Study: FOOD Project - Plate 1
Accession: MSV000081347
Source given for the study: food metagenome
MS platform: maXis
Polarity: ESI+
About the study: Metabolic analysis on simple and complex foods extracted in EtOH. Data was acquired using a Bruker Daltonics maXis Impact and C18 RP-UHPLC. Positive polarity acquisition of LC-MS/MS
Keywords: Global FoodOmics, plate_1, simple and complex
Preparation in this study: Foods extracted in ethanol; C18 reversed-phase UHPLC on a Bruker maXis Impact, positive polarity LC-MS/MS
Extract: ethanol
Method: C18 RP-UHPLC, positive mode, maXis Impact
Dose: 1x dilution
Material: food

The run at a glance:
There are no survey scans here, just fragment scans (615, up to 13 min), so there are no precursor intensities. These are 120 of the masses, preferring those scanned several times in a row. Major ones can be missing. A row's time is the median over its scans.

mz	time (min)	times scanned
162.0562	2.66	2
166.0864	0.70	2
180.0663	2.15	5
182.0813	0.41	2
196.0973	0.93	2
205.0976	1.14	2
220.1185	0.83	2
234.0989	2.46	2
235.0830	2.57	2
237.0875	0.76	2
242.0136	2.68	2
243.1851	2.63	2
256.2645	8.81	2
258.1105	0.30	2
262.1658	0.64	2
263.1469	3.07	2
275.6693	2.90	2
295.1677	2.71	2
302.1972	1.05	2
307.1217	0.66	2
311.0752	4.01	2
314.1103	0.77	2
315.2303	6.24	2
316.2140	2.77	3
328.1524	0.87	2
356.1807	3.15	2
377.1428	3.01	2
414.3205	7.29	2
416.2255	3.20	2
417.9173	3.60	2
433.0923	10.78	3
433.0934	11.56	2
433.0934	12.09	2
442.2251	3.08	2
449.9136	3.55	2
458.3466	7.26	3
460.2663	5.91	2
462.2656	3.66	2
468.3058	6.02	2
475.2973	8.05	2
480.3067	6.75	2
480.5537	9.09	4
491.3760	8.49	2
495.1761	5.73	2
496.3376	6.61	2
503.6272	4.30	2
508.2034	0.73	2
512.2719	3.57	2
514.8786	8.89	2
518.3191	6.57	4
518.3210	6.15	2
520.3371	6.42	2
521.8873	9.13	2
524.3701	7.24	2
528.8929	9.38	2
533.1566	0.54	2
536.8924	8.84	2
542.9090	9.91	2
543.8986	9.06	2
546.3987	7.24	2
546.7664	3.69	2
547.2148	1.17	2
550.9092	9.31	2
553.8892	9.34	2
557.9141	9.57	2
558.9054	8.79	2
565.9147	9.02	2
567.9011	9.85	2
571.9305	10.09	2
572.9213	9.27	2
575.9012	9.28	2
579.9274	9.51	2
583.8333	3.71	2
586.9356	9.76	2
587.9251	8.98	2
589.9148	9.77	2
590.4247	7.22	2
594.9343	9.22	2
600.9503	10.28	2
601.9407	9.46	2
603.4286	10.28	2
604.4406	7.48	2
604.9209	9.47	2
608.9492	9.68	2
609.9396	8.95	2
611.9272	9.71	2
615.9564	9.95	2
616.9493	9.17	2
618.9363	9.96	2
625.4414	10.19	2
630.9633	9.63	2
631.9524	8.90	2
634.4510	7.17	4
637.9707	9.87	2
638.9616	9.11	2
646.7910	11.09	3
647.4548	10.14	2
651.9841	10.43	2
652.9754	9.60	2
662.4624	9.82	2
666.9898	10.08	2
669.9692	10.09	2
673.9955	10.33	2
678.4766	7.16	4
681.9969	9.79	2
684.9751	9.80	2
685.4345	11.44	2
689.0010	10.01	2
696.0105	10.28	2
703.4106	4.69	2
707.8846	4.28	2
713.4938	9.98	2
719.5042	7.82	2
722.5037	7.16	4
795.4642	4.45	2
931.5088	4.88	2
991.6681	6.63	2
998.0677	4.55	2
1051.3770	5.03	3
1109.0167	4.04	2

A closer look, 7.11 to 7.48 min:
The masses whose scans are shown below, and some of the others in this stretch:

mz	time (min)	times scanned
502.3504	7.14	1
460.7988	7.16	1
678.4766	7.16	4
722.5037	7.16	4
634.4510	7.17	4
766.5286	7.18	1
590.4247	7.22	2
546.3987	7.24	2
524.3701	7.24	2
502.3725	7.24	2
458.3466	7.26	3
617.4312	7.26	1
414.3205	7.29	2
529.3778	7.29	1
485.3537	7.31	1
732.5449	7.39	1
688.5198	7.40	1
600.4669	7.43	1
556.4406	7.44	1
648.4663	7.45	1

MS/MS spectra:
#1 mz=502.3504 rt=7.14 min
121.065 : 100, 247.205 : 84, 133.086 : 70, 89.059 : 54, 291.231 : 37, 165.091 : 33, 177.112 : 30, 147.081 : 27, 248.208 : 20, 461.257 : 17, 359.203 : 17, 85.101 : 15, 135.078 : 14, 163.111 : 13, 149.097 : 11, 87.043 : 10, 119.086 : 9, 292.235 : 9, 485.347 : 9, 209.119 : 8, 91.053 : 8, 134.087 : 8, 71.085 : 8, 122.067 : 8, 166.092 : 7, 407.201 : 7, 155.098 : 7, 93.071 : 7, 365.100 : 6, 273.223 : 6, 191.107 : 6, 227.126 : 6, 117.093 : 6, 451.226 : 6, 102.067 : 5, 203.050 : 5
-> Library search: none. No confident formula. Fragments with one fitting formula: 93.071 C7H9+, 89.059 C4H9O2+, 87.043 C4H7O2+, 85.101 C6H13+, 71.085 C5H11+.

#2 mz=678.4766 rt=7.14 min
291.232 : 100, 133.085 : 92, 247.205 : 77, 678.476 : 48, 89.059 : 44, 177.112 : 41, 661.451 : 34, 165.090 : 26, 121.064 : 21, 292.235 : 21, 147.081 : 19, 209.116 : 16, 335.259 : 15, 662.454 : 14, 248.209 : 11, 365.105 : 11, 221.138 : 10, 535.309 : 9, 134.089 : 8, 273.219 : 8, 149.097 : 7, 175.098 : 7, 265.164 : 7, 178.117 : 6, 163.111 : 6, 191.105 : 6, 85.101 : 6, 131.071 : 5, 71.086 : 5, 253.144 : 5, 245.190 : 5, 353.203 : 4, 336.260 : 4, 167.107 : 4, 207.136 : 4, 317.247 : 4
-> Tentatively CCCCCCCCCc1ccc(OCCOCCOCCOCCOCCOCCOCCOCCOCCOCCO)cc1 or a related isomer (C35H64O11, [M+NH4]+). Estimated probability 0.51.
Possible structures for C35H64O11 [M+NH4]+ (probability):
  CCCCCCCCCc1ccc(OCCOCCOCCOCCOCCOCCOCCOCCOCCOCCO)cc1, p=27%
  CCCCCCC(C)(C)c1ccc(OCCOCCOCCOCCOCCOCCOCCOCCOCCOCCO)cc1, p=16%
  CC(C)CC(C)CC(C)c1ccc(OCCOCCOCCOCCOCCOCCOCCOCCOCCOCCO)cc1, p=4%
  not listed, p=53%
Annotated peaks:
  m/z 678.476 C35H68NO11+ (precursor)
  m/z 661.451 C35H65O11+ (loss of NH3)
  m/z 535.309 C26H47O11+
  m/z 335.259 C21H35O3+
  m/z 317.247 C21H33O2+
  m/z 291.232 C19H31O2+
  m/z 273.219 C19H29O+
  m/z 265.164 C12H25O6+
  m/z 253.144 C14H21O4+
  m/z 247.205 C17H27O+
  m/z 245.190 C17H25O+
  m/z 221.138 C10H21O5+
  m/z 209.116 C12H17O3+
  m/z 207.136 C13H19O2+
  m/z 191.105 C12H15O2+
  m/z 177.112 C8H17O4+
  m/z 167.107 C10H15O2+
  m/z 165.090 C10H13O2+
  m/z 163.111 C11H15O+
  m/z 149.097 C10H13O+
  m/z 147.081 C10H11O+
  m/z 133.085 C6H13O3+
  m/z 131.071 C6H11O3+
  m/z 121.064 C8H9O+
  m/z 89.059 C4H9O2+
  m/z 85.101 C6H13+
  m/z 71.086 C5H11+

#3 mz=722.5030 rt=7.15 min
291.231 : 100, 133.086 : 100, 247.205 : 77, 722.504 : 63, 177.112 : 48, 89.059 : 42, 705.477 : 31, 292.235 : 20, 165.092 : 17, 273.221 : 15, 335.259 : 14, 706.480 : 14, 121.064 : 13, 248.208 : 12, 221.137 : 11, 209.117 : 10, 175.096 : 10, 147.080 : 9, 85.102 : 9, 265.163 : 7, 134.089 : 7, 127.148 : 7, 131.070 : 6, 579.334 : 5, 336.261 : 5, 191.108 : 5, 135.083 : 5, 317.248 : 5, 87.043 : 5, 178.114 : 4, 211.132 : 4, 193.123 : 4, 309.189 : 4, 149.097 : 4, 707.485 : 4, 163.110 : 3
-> Tentatively CCCCCCCCCc1ccc(OCCOCCOCCOCCOCCOCCOCCOCCOCCOCCOCCO)cc1 or a related isomer (C37H68O12, [M+NH4]+). Estimated probability 0.52. Class: Phenol ethers.
Possible structures for C37H68O12 [M+NH4]+ (probability):
  CCCCCCCCCc1ccc(OCCOCCOCCOCCOCCOCCOCCOCCOCCOCCOCCO)cc1, p=39%
  CCCCCCC(C)(C)c1ccc(OCCOCCOCCOCCOCCOCCOCCOCCOCCOCCOCCO)cc1, p=5%
  CCC(C)CCC(CC)c1ccc(OCCOCCOCCOCCOCCOCCOCCOCCOCCOCCOCCO)cc1, p=5%
  CCCCCC(C)(CC)c1ccc(OCCOCCOCCOCCOCCOCCOCCOCCOCCOCCOCCO)cc1, p=4%
  not listed, p=47%
Annotated peaks:
  m/z 722.504 C37H72NO12+ (precursor)
  m/z 705.477 C37H69O12+ (loss of NH3)
  m/z 579.334 C28H51O12+
  m/z 335.259 C21H35O3+
  m/z 317.248 C21H33O2+
  m/z 309.189 C14H29O7+
  m/z 291.231 C19H31O2+
  m/z 273.221 C19H29O+
  m/z 265.163 C12H25O6+
  m/z 247.205 C17H27O+
  m/z 221.137 C10H21O5+
  m/z 211.132 C12H19O3+
  m/z 209.117 C12H17O3+
  m/z 193.123 C12H17O2+
  m/z 191.108 C12H15O2+
  m/z 177.112 C8H17O4+
  m/z 175.096 C8H15O4+
  m/z 165.092 C10H13O2+
  m/z 149.097 C10H13O+
  m/z 147.080 C10H11O+
  m/z 133.086 C6H13O3+
  m/z 131.070 C6H11O3+
  m/z 127.148 C9H19+
  m/z 121.064 C8H9O+
  m/z 89.059 C4H9O2+
  m/z 87.043 C4H7O2+
  m/z 85.102 C6H13+

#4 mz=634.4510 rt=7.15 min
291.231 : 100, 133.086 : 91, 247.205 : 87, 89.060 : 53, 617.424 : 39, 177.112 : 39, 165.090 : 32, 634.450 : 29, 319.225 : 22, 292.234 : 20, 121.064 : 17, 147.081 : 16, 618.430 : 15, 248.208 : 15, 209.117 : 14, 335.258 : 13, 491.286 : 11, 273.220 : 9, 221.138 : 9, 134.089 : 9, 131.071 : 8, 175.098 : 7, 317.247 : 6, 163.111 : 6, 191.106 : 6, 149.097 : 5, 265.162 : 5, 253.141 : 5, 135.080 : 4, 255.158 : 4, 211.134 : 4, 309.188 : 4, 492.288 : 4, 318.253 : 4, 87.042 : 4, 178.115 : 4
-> Tentative: Nonoxynol-9 (C33H60O10, [M+NH4]+), CCCCCCCCCc1ccc(OCCOCCOCCOCCOCCOCCOCCOCCOCCO)cc1, or a close isomer. Belongs to Benzenoids / Phenol ethers.
Annotated peaks:
  m/z 634.450 C33H64NO10+ (precursor)
  m/z 617.424 C33H61O10+ (loss of NH3)
  m/z 491.286 C24H43O10+
  m/z 335.258 C21H35O3+
  m/z 291.231 C19H31O2+
  m/z 273.220 C19H29O+
  m/z 247.205 C17H27O+
  m/z 221.138 C10H21O5+
  m/z 211.134 C12H19O3+
  m/z 209.117 C12H17O3+
  m/z 191.106 C12H15O2+
  m/z 177.112 C8H17O4+
  m/z 175.098 C8H15O4+
  m/z 165.090 C10H13O2+
  m/z 163.111 C11H15O+
  m/z 149.097 C10H13O+
  m/z 147.081 C10H11O+
  m/z 135.080 C9H11O+
  m/z 133.086 C6H13O3+
  m/z 131.071 C6H11O3+
  m/z 121.064 C8H9O+
  m/z 89.060 C4H9O2+
  m/z 87.042 C4H7O2+

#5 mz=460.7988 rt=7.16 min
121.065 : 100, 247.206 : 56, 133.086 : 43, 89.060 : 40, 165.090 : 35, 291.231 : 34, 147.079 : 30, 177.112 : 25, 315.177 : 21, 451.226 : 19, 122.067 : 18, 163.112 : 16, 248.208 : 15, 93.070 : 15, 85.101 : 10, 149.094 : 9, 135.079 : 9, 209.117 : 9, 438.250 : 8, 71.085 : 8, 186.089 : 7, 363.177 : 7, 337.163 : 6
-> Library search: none. No confident formula. Fragments with one fitting formula: 93.070 C7H9+, 89.060 C4H9O2+, 85.101 C6H13+, 71.085 C5H11+.

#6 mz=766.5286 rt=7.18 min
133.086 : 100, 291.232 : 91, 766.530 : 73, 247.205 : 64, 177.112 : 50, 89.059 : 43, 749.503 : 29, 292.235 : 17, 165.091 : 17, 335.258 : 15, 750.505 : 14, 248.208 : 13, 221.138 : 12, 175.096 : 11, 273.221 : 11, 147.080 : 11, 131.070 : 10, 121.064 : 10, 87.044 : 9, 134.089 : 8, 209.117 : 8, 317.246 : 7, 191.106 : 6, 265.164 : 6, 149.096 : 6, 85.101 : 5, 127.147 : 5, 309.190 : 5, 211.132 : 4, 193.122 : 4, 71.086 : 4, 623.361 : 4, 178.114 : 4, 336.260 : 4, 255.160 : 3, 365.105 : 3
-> Ion formula probably C39H76NO13+. Estimated probability 0.59.
Possible structures for C39H72O13 [M+NH4]+ (probability):
  CCCCCCCCCc1ccc(OCCOCCOCCOCCOCCOCCOCCOCCOCCOCCOCCOCCO)cc1, p=48%
  not listed, p=52%
Annotated peaks:
  m/z 766.530 C39H76NO13+ (precursor)
  m/z 749.503 C39H73O13+ (loss of NH3)
  m/z 335.258 C21H35O3+
  m/z 317.246 C21H33O2+
  m/z 309.190 C14H29O7+
  m/z 291.232 C19H31O2+
  m/z 273.221 C19H29O+
  m/z 265.164 C12H25O6+
  m/z 247.205 C17H27O+
  m/z 221.138 C10H21O5+
  m/z 211.132 C12H19O3+
  m/z 209.117 C12H17O3+
  m/z 193.122 C12H17O2+
  m/z 191.106 C12H15O2+
  m/z 177.112 C8H17O4+
  m/z 175.096 C8H15O4+
  m/z 165.091 C10H13O2+
  m/z 149.096 C10H13O+
  m/z 147.080 C10H11O+
  m/z 133.086 C6H13O3+
  m/z 131.070 C6H11O3+
  m/z 127.147 C9H19+
  m/z 121.064 C8H9O+
  m/z 89.059 C4H9O2+
  m/z 87.044 C4H7O2+
  m/z 85.101 C6H13+

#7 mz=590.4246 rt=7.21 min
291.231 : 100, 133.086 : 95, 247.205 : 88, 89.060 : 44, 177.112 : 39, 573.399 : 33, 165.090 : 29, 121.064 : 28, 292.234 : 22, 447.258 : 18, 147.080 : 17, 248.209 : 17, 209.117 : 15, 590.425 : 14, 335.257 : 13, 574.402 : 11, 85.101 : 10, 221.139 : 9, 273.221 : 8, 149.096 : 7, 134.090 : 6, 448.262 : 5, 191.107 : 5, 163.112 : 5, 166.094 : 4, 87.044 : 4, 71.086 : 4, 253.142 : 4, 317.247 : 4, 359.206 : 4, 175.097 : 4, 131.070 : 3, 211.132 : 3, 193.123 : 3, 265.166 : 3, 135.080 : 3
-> Tentatively CCCCCCCCCc1ccc(OCCOCCOCCOCCOCCOCCOCCOCCO)cc1 or a related isomer (C31H56O9, [M+NH4]+). Estimated probability 0.52. Class: Benzene and substituted derivatives.
Possible structures for C31H56O9 [M+NH4]+ (probability):
  CCCCCCC(C)(C)c1ccc(OCCOCCOCCOCCOCCOCCOCCOCCO)cc1, p=19%
  CCCCCCCCCc1ccc(OCCOCCOCCOCCOCCOCCOCCOCCO)cc1, p=19%
  not listed, p=62%
Annotated peaks:
  m/z 590.425 C31H60NO9+ (precursor)
  m/z 573.399 C31H57O9+ (loss of NH3)
  m/z 447.258 C22H39O9+
  m/z 291.231 C19H31O2+
  m/z 273.221 C19H29O+
  m/z 247.205 C17H27O+
  m/z 209.117 C12H17O3+
  m/z 191.107 C12H15O2+
  m/z 165.090 C10H13O2+
  m/z 163.112 C11H15O+
  m/z 149.096 C10H13O+
  m/z 147.080 C10H11O+
  m/z 121.064 C8H9O+
  m/z 87.044 C4H7O2+
  m/z 85.101 C6H13+

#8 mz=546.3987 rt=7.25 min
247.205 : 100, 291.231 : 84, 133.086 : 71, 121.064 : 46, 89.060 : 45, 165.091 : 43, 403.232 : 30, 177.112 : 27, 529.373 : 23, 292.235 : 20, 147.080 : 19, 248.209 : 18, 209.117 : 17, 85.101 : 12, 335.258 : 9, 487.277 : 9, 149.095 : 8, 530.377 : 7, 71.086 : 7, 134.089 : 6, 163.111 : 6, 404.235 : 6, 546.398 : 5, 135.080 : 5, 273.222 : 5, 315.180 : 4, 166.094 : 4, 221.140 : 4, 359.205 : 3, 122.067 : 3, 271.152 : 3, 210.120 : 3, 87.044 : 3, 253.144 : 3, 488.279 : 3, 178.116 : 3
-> Tentatively CCCCCCCCCc1ccc(OCCOCCOCCOCCOCCOCCOCCO)cc1 or a related isomer (C29H52O8, [M+NH4]+). Estimated probability 0.52. Class: Benzene and substituted derivatives.
Possible structures for C29H52O8 [M+NH4]+ (probability):
  CCCCCCCCCc1ccc(OCCOCCOCCOCCOCCOCCOCCO)cc1, p=22%
  CCCCCCC(C)(C)c1ccc(OCCOCCOCCOCCOCCOCCOCCO)cc1, p=18%
  not listed, p=60%
Annotated peaks:
  m/z 546.398 C29H56NO8+ (precursor)
  m/z 529.373 C29H53O8+ (loss of NH3)
  m/z 403.232 C20H35O8+
  m/z 315.180 C16H27O6+
  m/z 291.231 C19H31O2+
  m/z 273.222 C19H29O+
  m/z 247.205 C17H27O+
  m/z 209.117 C12H17O3+
  m/z 165.091 C10H13O2+
  m/z 163.111 C11H15O+
  m/z 149.095 C10H13O+
  m/z 147.080 C10H11O+
  m/z 135.080 C9H11O+
  m/z 121.064 C8H9O+
  m/z 85.101 C6H13+
  m/z 71.086 C5H11+

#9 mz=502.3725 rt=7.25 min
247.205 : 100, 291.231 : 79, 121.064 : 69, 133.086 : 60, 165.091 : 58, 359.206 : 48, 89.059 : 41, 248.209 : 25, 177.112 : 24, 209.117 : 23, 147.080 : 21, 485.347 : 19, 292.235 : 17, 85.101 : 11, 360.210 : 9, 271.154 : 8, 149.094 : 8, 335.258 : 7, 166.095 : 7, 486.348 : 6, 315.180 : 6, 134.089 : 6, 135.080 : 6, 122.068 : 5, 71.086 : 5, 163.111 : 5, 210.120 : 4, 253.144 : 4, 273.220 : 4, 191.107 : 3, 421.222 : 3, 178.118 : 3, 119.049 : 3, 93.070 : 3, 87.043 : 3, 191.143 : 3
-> Tentatively CCCCCCCCCc1ccc(OCCOCCOCCOCCOCCOCCO)cc1 or a related isomer (C27H48O7, [M+NH4]+). Estimated probability 0.51. Class: Benzene and substituted derivatives.
Possible structures for C27H48O7 [M+NH4]+ (probability):
  CCCCCCCCCc1ccc(OCCOCCOCCOCCOCCOCCO)cc1, p=37%
  CCCCCCC(C)(C)c1ccc(OCCOCCOCCOCCOCCOCCO)cc1, p=29%
  CCC(C)CCC(CC)c1ccc(OCCOCCOCCOCCOCCOCCO)cc1, p=4%
  not listed, p=30%
Annotated peaks:
  m/z 485.347 C27H49O7+ (loss of NH3)
  m/z 359.206 C18H31O7+
  m/z 315.180 C16H27O6+
  m/z 271.154 C14H23O5+
  m/z 247.205 C17H27O+
  m/z 209.117 C12H17O3+
  m/z 165.091 C10H13O2+
  m/z 163.111 C11H15O+
  m/z 149.094 C10H13O+
  m/z 147.080 C10H11O+
  m/z 135.080 C9H11O+
  m/z 121.064 C8H9O+
  m/z 85.101 C6H13+
  m/z 71.086 C5H11+

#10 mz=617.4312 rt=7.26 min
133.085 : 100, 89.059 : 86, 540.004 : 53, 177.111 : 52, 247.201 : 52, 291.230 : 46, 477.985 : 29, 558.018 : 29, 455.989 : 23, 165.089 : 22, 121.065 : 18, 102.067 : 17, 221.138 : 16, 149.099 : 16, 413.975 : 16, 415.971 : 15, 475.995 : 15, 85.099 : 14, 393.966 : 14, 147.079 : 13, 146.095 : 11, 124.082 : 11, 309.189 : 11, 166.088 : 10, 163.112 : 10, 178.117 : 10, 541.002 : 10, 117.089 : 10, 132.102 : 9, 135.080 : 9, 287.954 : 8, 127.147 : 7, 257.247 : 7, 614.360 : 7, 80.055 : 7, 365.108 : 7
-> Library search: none. No confident formula. Fragments with one fitting formula: 127.147 C9H19+, 89.059 C4H9O2+, 85.099 C6H13+.

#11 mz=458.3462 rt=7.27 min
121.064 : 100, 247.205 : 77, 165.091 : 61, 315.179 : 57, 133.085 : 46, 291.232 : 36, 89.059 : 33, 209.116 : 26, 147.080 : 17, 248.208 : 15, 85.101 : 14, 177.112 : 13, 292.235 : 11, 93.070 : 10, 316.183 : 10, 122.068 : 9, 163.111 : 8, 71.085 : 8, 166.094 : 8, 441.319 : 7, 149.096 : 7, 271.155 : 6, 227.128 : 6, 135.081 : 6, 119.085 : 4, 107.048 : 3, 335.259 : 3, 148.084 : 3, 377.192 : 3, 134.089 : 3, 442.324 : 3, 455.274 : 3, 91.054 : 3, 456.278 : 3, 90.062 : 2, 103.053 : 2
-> C25H48NO6+; most likely C25H44O6 as [M+NH4]+. No structure assigned. Estimated probability 0.96. Class: Benzene and substituted derivatives.
Possible structures for C25H44O6 [M+NH4]+ (probability):
  CCCCCCC(C)(C)c1ccc(OCCOCCOCCOCCOCCO)cc1, p=43%
  CCCCCCCCCc1ccc(OCCOCCOCCOCCOCCO)cc1, p=11%
  CCCCCC(C)(CC)c1ccc(OCCOCCOCCOCCOCCO)cc1, p=4%
  CCC(C)CCC(CC)c1ccc(OCCOCCOCCOCCOCCO)cc1, p=4%
  not listed, p=38%
Annotated peaks:
  m/z 441.319 C25H45O6+ (loss of NH3)
  m/z 315.179 C16H27O6+
  m/z 271.155 C14H23O5+
  m/z 247.205 C17H27O+
  m/z 227.128 C12H19O4+
  m/z 209.116 C12H17O3+
  m/z 165.091 C10H13O2+
  m/z 163.111 C11H15O+
  m/z 149.096 C10H13O+
  m/z 147.080 C10H11O+
  m/z 135.081 C9H11O+
  m/z 121.064 C8H9O+
  m/z 93.070 C7H9+
  m/z 85.101 C6H13+
  m/z 71.085 C5H11+

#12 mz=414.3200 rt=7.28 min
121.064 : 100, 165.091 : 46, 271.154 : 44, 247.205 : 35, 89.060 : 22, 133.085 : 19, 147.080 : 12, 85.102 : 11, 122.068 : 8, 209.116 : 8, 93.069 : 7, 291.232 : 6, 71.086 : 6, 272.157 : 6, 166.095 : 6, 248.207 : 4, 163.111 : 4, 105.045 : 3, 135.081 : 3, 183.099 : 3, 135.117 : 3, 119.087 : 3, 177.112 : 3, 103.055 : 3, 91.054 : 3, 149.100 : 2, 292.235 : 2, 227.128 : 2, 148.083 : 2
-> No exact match. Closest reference: MG 18:3 ([M+NH4]+ 370.2952), shifted by +44.0262 (+C2H4O). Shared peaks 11, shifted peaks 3. Formula C23H40O5, [M+NH4]+. The scaffold is a hypothesis.
Annotated peaks:
  m/z 271.154 C14H23O5+
  m/z 227.128 C12H19O4+
  m/z 209.116 C12H17O3+
  m/z 183.099 C10H15O3+
  m/z 165.091 C10H13O2+
  m/z 147.080 C10H11O+
  m/z 121.064 C8H9O+
  m/z 93.069 C7H9+
  m/z 85.102 C6H13+
  m/z 71.086 C5H11+

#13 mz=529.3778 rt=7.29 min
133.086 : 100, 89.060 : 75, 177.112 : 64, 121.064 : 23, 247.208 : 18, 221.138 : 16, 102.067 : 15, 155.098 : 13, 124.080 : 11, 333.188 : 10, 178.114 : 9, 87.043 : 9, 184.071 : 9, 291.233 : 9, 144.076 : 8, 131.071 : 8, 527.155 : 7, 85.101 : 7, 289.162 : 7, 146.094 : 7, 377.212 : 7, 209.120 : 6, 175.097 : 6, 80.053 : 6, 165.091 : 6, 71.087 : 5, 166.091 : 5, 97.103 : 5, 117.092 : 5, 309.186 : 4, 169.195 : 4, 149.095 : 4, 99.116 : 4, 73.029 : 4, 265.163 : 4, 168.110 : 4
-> Ion formula probably C29H53O8+. This ion alone may not settle the call. Estimated probability 0.60.
Annotated peaks:
  m/z 377.212 C18H33O8+
  m/z 333.188 C16H29O7+
  m/z 291.233 C19H31O2+
  m/z 289.162 C14H25O6+
  m/z 265.163 C12H25O6+
  m/z 175.097 C8H15O4+
  m/z 169.195 C12H25+
  m/z 165.091 C10H13O2+
  m/z 149.095 C10H13O+
  m/z 131.071 C6H11O3+
  m/z 121.064 C8H9O+
  m/z 117.092 C6H13O2+
  m/z 99.116 C7H15+
  m/z 97.103 C7H13+
  m/z 87.043 C4H7O2+
  m/z 85.101 C6H13+
  m/z 73.029 C3H5O2+
  m/z 71.087 C5H11+

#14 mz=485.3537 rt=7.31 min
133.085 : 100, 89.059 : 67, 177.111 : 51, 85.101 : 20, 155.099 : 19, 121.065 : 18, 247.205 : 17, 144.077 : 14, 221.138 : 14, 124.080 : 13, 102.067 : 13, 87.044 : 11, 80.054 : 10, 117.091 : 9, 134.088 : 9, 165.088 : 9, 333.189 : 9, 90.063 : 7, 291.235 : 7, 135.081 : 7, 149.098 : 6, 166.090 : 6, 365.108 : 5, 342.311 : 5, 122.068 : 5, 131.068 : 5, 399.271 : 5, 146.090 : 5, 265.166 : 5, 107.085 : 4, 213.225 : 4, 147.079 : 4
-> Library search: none. No confident formula. Fragments with one fitting formula: 89.059 C4H9O2+, 87.044 C4H7O2+, 85.101 C6H13+.

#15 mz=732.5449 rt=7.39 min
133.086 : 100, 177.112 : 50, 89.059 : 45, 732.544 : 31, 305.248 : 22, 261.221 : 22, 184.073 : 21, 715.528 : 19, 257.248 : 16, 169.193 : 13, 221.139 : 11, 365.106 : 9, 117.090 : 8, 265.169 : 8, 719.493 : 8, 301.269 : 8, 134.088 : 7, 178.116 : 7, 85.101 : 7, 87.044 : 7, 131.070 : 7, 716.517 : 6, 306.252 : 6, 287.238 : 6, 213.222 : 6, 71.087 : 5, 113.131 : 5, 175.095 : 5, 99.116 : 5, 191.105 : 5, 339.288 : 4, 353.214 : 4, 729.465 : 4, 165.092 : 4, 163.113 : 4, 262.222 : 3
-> C36H78NO13+; most likely C36H74O13 as [M+NH4]+. No structure assigned. Estimated probability 0.76.
Possible structures for C36H74O13 [M+NH4]+ (probability):
  CCCCCCCCCCCCOCCOCCOCCOCCOCCOCCOCCOCCOCCOCCOCCOCCO, p=48%
  CCCCCCCCCCCCC(O)COCCOCCOCCOCCOCCOCCOCCOCCOCCOCCOCCO, p=4%
  CCCCCCCOCCOCCOCCOCCOCCOCCOCCOCCOCCOCCOCCOCCOCCCCC, p=3%
  CCCCCCCCOCCOCCOCCOCCOCCOCCOCCOCCOCCOCCOCCOCCOCCCC, p=3%
  not listed, p=42%
Annotated peaks:
  m/z 732.544 C36H78NO13+ (precursor)
  m/z 716.517 C35H74NO13+ (loss of CH4)
  m/z 339.288 C21H39O3+
  m/z 305.248 C20H33O2+
  m/z 301.269 C18H37O3+
  m/z 287.238 C20H31O+
  m/z 261.221 C18H29O+
  m/z 257.248 C16H33O2+
  m/z 221.139 C10H21O5+
  m/z 213.222 C14H29O+
  m/z 191.105 C12H15O2+
  m/z 177.112 C8H17O4+
  m/z 175.095 C8H15O4+
  m/z 169.193 C12H25+
  m/z 133.086 C6H13O3+
  m/z 131.070 C6H11O3+
  m/z 117.090 C6H13O2+
  m/z 113.131 C8H17+
  m/z 99.116 C7H15+
  m/z 89.059 C4H9O2+
  m/z 87.044 C4H7O2+
  m/z 85.101 C6H13+
  m/z 71.087 C5H11+

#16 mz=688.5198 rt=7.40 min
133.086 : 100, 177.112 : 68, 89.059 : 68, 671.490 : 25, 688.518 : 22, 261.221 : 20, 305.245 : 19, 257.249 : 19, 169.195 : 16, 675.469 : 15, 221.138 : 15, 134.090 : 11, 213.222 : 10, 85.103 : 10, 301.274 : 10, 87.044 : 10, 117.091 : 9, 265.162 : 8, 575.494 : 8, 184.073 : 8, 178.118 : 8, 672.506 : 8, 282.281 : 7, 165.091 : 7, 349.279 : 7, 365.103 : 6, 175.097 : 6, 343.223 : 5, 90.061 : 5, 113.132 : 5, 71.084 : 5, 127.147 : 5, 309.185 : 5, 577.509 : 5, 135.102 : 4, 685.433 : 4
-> Tentatively CCCCCCCCCCCCOCCOCCOCCOCCOCCOCCOCCOCCOCCOCCOCCO or a related isomer (C34H70O12, [M+NH4]+). Estimated probability 0.51. Class: Organooxygen compounds.
Possible structures for C34H70O12 [M+NH4]+ (probability):
  CCCCCCCCCCCCOCCOCCOCCOCCOCCOCCOCCOCCOCCOCCOCCO, p=41%
  not listed, p=59%
Annotated peaks:
  m/z 688.518 C34H74NO12+ (precursor)
  m/z 671.490 C34H71O12+ (loss of NH3)
  m/z 577.509 C33H69O7+
  m/z 343.223 C22H31O3+
  m/z 309.185 C21H25O2+
  m/z 305.245 C20H33O2+
  m/z 301.274 C18H37O3+
  m/z 282.281 C18H36NO+
  m/z 265.162 C12H25O6+
  m/z 261.221 C18H29O+
  m/z 257.249 C16H33O2+
  m/z 221.138 C10H21O5+
  m/z 213.222 C14H29O+
  m/z 177.112 C8H17O4+
  m/z 175.097 C8H15O4+
  m/z 169.195 C12H25+
  m/z 165.091 C10H13O2+
  m/z 135.102 C6H15O3+
  m/z 133.086 C6H13O3+
  m/z 127.147 C9H19+
  m/z 117.091 C6H13O2+
  m/z 113.132 C8H17+
  m/z 89.059 C4H9O2+
  m/z 87.044 C4H7O2+
  m/z 85.103 C6H13+
  m/z 71.084 C5H11+

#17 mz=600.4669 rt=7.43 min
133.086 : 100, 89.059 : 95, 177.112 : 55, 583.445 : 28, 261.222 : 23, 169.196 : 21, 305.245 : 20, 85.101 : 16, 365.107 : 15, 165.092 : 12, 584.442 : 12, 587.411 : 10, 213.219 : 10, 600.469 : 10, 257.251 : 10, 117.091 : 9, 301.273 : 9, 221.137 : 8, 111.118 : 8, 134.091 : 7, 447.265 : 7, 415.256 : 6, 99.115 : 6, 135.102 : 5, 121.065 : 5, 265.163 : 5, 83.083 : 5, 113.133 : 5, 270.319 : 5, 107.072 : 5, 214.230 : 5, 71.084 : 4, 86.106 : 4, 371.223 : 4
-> Level 3: C30H62O10 | [M+NH4]+ | Polidocanol or isomer | CCCCCCCCCCCCOCCOCCOCCOCCOCCOCCOCCOCCOCCO The spectrum does not place double bonds or branches. Belongs to Organooxygen compounds.
Annotated peaks:
  m/z 600.469 C30H66NO10+ (precursor)
  m/z 583.445 C30H63O10+ (loss of NH3)
  m/z 415.256 C18H39O10+
  m/z 301.273 C18H37O3+
  m/z 265.163 C12H25O6+
  m/z 221.137 C10H21O5+
  m/z 213.219 C14H29O+
  m/z 177.112 C8H17O4+
  m/z 169.196 C12H25+
  m/z 135.102 C6H15O3+
  m/z 133.086 C6H13O3+
  m/z 117.091 C6H13O2+
  m/z 113.133 C8H17+
  m/z 111.118 C8H15+
  m/z 99.115 C7H15+
  m/z 89.059 C4H9O2+
  m/z 85.101 C6H13+
  m/z 71.084 C5H11+

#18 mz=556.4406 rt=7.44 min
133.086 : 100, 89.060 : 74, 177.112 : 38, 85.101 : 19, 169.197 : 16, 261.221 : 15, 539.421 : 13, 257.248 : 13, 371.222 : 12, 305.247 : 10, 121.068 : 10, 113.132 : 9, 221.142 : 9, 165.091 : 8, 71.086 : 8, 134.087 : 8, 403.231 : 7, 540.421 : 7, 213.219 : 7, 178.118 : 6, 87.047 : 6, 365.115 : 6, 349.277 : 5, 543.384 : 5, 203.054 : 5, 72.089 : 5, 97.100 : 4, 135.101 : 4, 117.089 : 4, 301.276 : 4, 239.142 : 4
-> Tentatively Octaethylene glycol monododecyl ether, CCCCCCCCCCCCOCCOCCOCCOCCOCCOCCOCCOCCO or a related isomer (C28H58O9, [M+NH4]+). Estimated probability 0.55. Class: Organooxygen compounds.
Annotated peaks:
  m/z 371.222 C16H35O9+
  m/z 305.247 C20H33O2+
  m/z 261.221 C18H29O+
  m/z 257.248 C16H33O2+
  m/z 239.142 C17H19O+
  m/z 213.219 C14H29O+
  m/z 203.054 C8H11O6+
  m/z 177.112 C8H17O4+
  m/z 165.091 C10H13O2+
  m/z 135.101 C6H15O3+
  m/z 133.086 C6H13O3+
  m/z 117.089 C6H13O2+
  m/z 113.132 C8H17+
  m/z 97.100 C7H13+
  m/z 89.060 C4H9O2+
  m/z 85.101 C6H13+
  m/z 71.086 C5H11+

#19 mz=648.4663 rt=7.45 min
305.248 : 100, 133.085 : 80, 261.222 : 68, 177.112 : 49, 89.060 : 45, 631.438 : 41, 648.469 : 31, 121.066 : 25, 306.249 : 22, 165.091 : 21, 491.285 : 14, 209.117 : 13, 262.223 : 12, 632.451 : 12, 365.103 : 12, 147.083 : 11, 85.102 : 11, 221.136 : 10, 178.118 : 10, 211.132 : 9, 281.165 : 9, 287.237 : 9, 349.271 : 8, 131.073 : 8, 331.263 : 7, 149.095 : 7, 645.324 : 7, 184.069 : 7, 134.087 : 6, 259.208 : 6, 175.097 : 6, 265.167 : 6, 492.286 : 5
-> C34H66NO10+; most likely C34H62O10 as [M+NH4]+. No structure assigned. Estimated probability 0.98.
Annotated peaks:
  m/z 648.469 C34H66NO10+ (precursor)
  m/z 631.438 C34H63O10+ (loss of NH3)
  m/z 491.285 C24H43O10+
  m/z 349.271 C22H37O3+
  m/z 331.263 C22H35O2+
  m/z 305.248 C20H33O2+
  m/z 287.237 C20H31O+
  m/z 261.222 C18H29O+
  m/z 259.208 C18H27O+
  m/z 211.132 C12H19O3+
  m/z 209.117 C12H17O3+
  m/z 175.097 C8H15O4+
  m/z 165.091 C10H13O2+
  m/z 149.095 C10H13O+
  m/z 121.066 C8H9O+
  m/z 85.102 C6H13+

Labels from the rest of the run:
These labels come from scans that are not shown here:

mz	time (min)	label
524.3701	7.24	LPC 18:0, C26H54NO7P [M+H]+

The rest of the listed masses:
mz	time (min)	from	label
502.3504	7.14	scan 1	unknown
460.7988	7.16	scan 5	unknown
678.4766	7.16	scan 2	tentatively CCCCCCCCCc1ccc(OCCOCCOCCOCCOCCOCCOCCOCCOCCOCCO)cc1 or an isomer, C35H64O11 [M+NH4]+, usually a lab contaminant
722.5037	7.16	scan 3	tentatively CCCCCCCCCc1ccc(OCCOCCOCCOCCOCCOCCOCCOCCOCCOCCOCCO)cc1 or an isomer, C37H68O12 [M+NH4]+, usually a lab contaminant
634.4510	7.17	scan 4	tentatively Nonoxynol-9 or an isomer, C33H60O10 [M+NH4]+, usually a lab contaminant
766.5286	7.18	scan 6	tentatively C39H76NO13+, in a PEG-type series, so probably a contaminant
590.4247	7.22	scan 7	tentatively CCCCCCCCCc1ccc(OCCOCCOCCOCCOCCOCCOCCOCCO)cc1 or an isomer, C31H56O9 [M+NH4]+, usually a lab contaminant
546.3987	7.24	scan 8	tentatively CCCCCCCCCc1ccc(OCCOCCOCCOCCOCCOCCOCCO)cc1 or an isomer, C29H52O8 [M+NH4]+, usually a lab contaminant
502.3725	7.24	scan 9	tentatively CCCCCCCCCc1ccc(OCCOCCOCCOCCOCCOCCO)cc1 or an isomer, C27H48O7 [M+NH4]+, usually a lab contaminant
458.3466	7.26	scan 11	probably C25H44O6 [M+NH4]+, in a PEG-type series, so probably a contaminant
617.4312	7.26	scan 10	unknown
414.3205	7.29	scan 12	probably C23H40O5 [M+NH4]+, in a PEG-type series, so probably a contaminant
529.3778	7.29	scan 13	tentatively C29H53O8+
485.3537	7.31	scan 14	unknown
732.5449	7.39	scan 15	probably C36H74O13 [M+NH4]+
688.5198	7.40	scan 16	tentatively CCCCCCCCCCCCOCCOCCOCCOCCOCCOCCOCCOCCOCCOCCOCCO or an isomer, C34H70O12 [M+NH4]+, usually a lab contaminant
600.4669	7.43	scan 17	tentatively Polidocanol or an isomer, C30H62O10 [M+NH4]+, usually a lab contaminant
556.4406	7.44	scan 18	tentatively Octaethylene glycol monododecyl ether or an isomer, C28H58O9 [M+NH4]+, usually a lab contaminant
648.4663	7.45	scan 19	probably C34H62O10 [M+NH4]+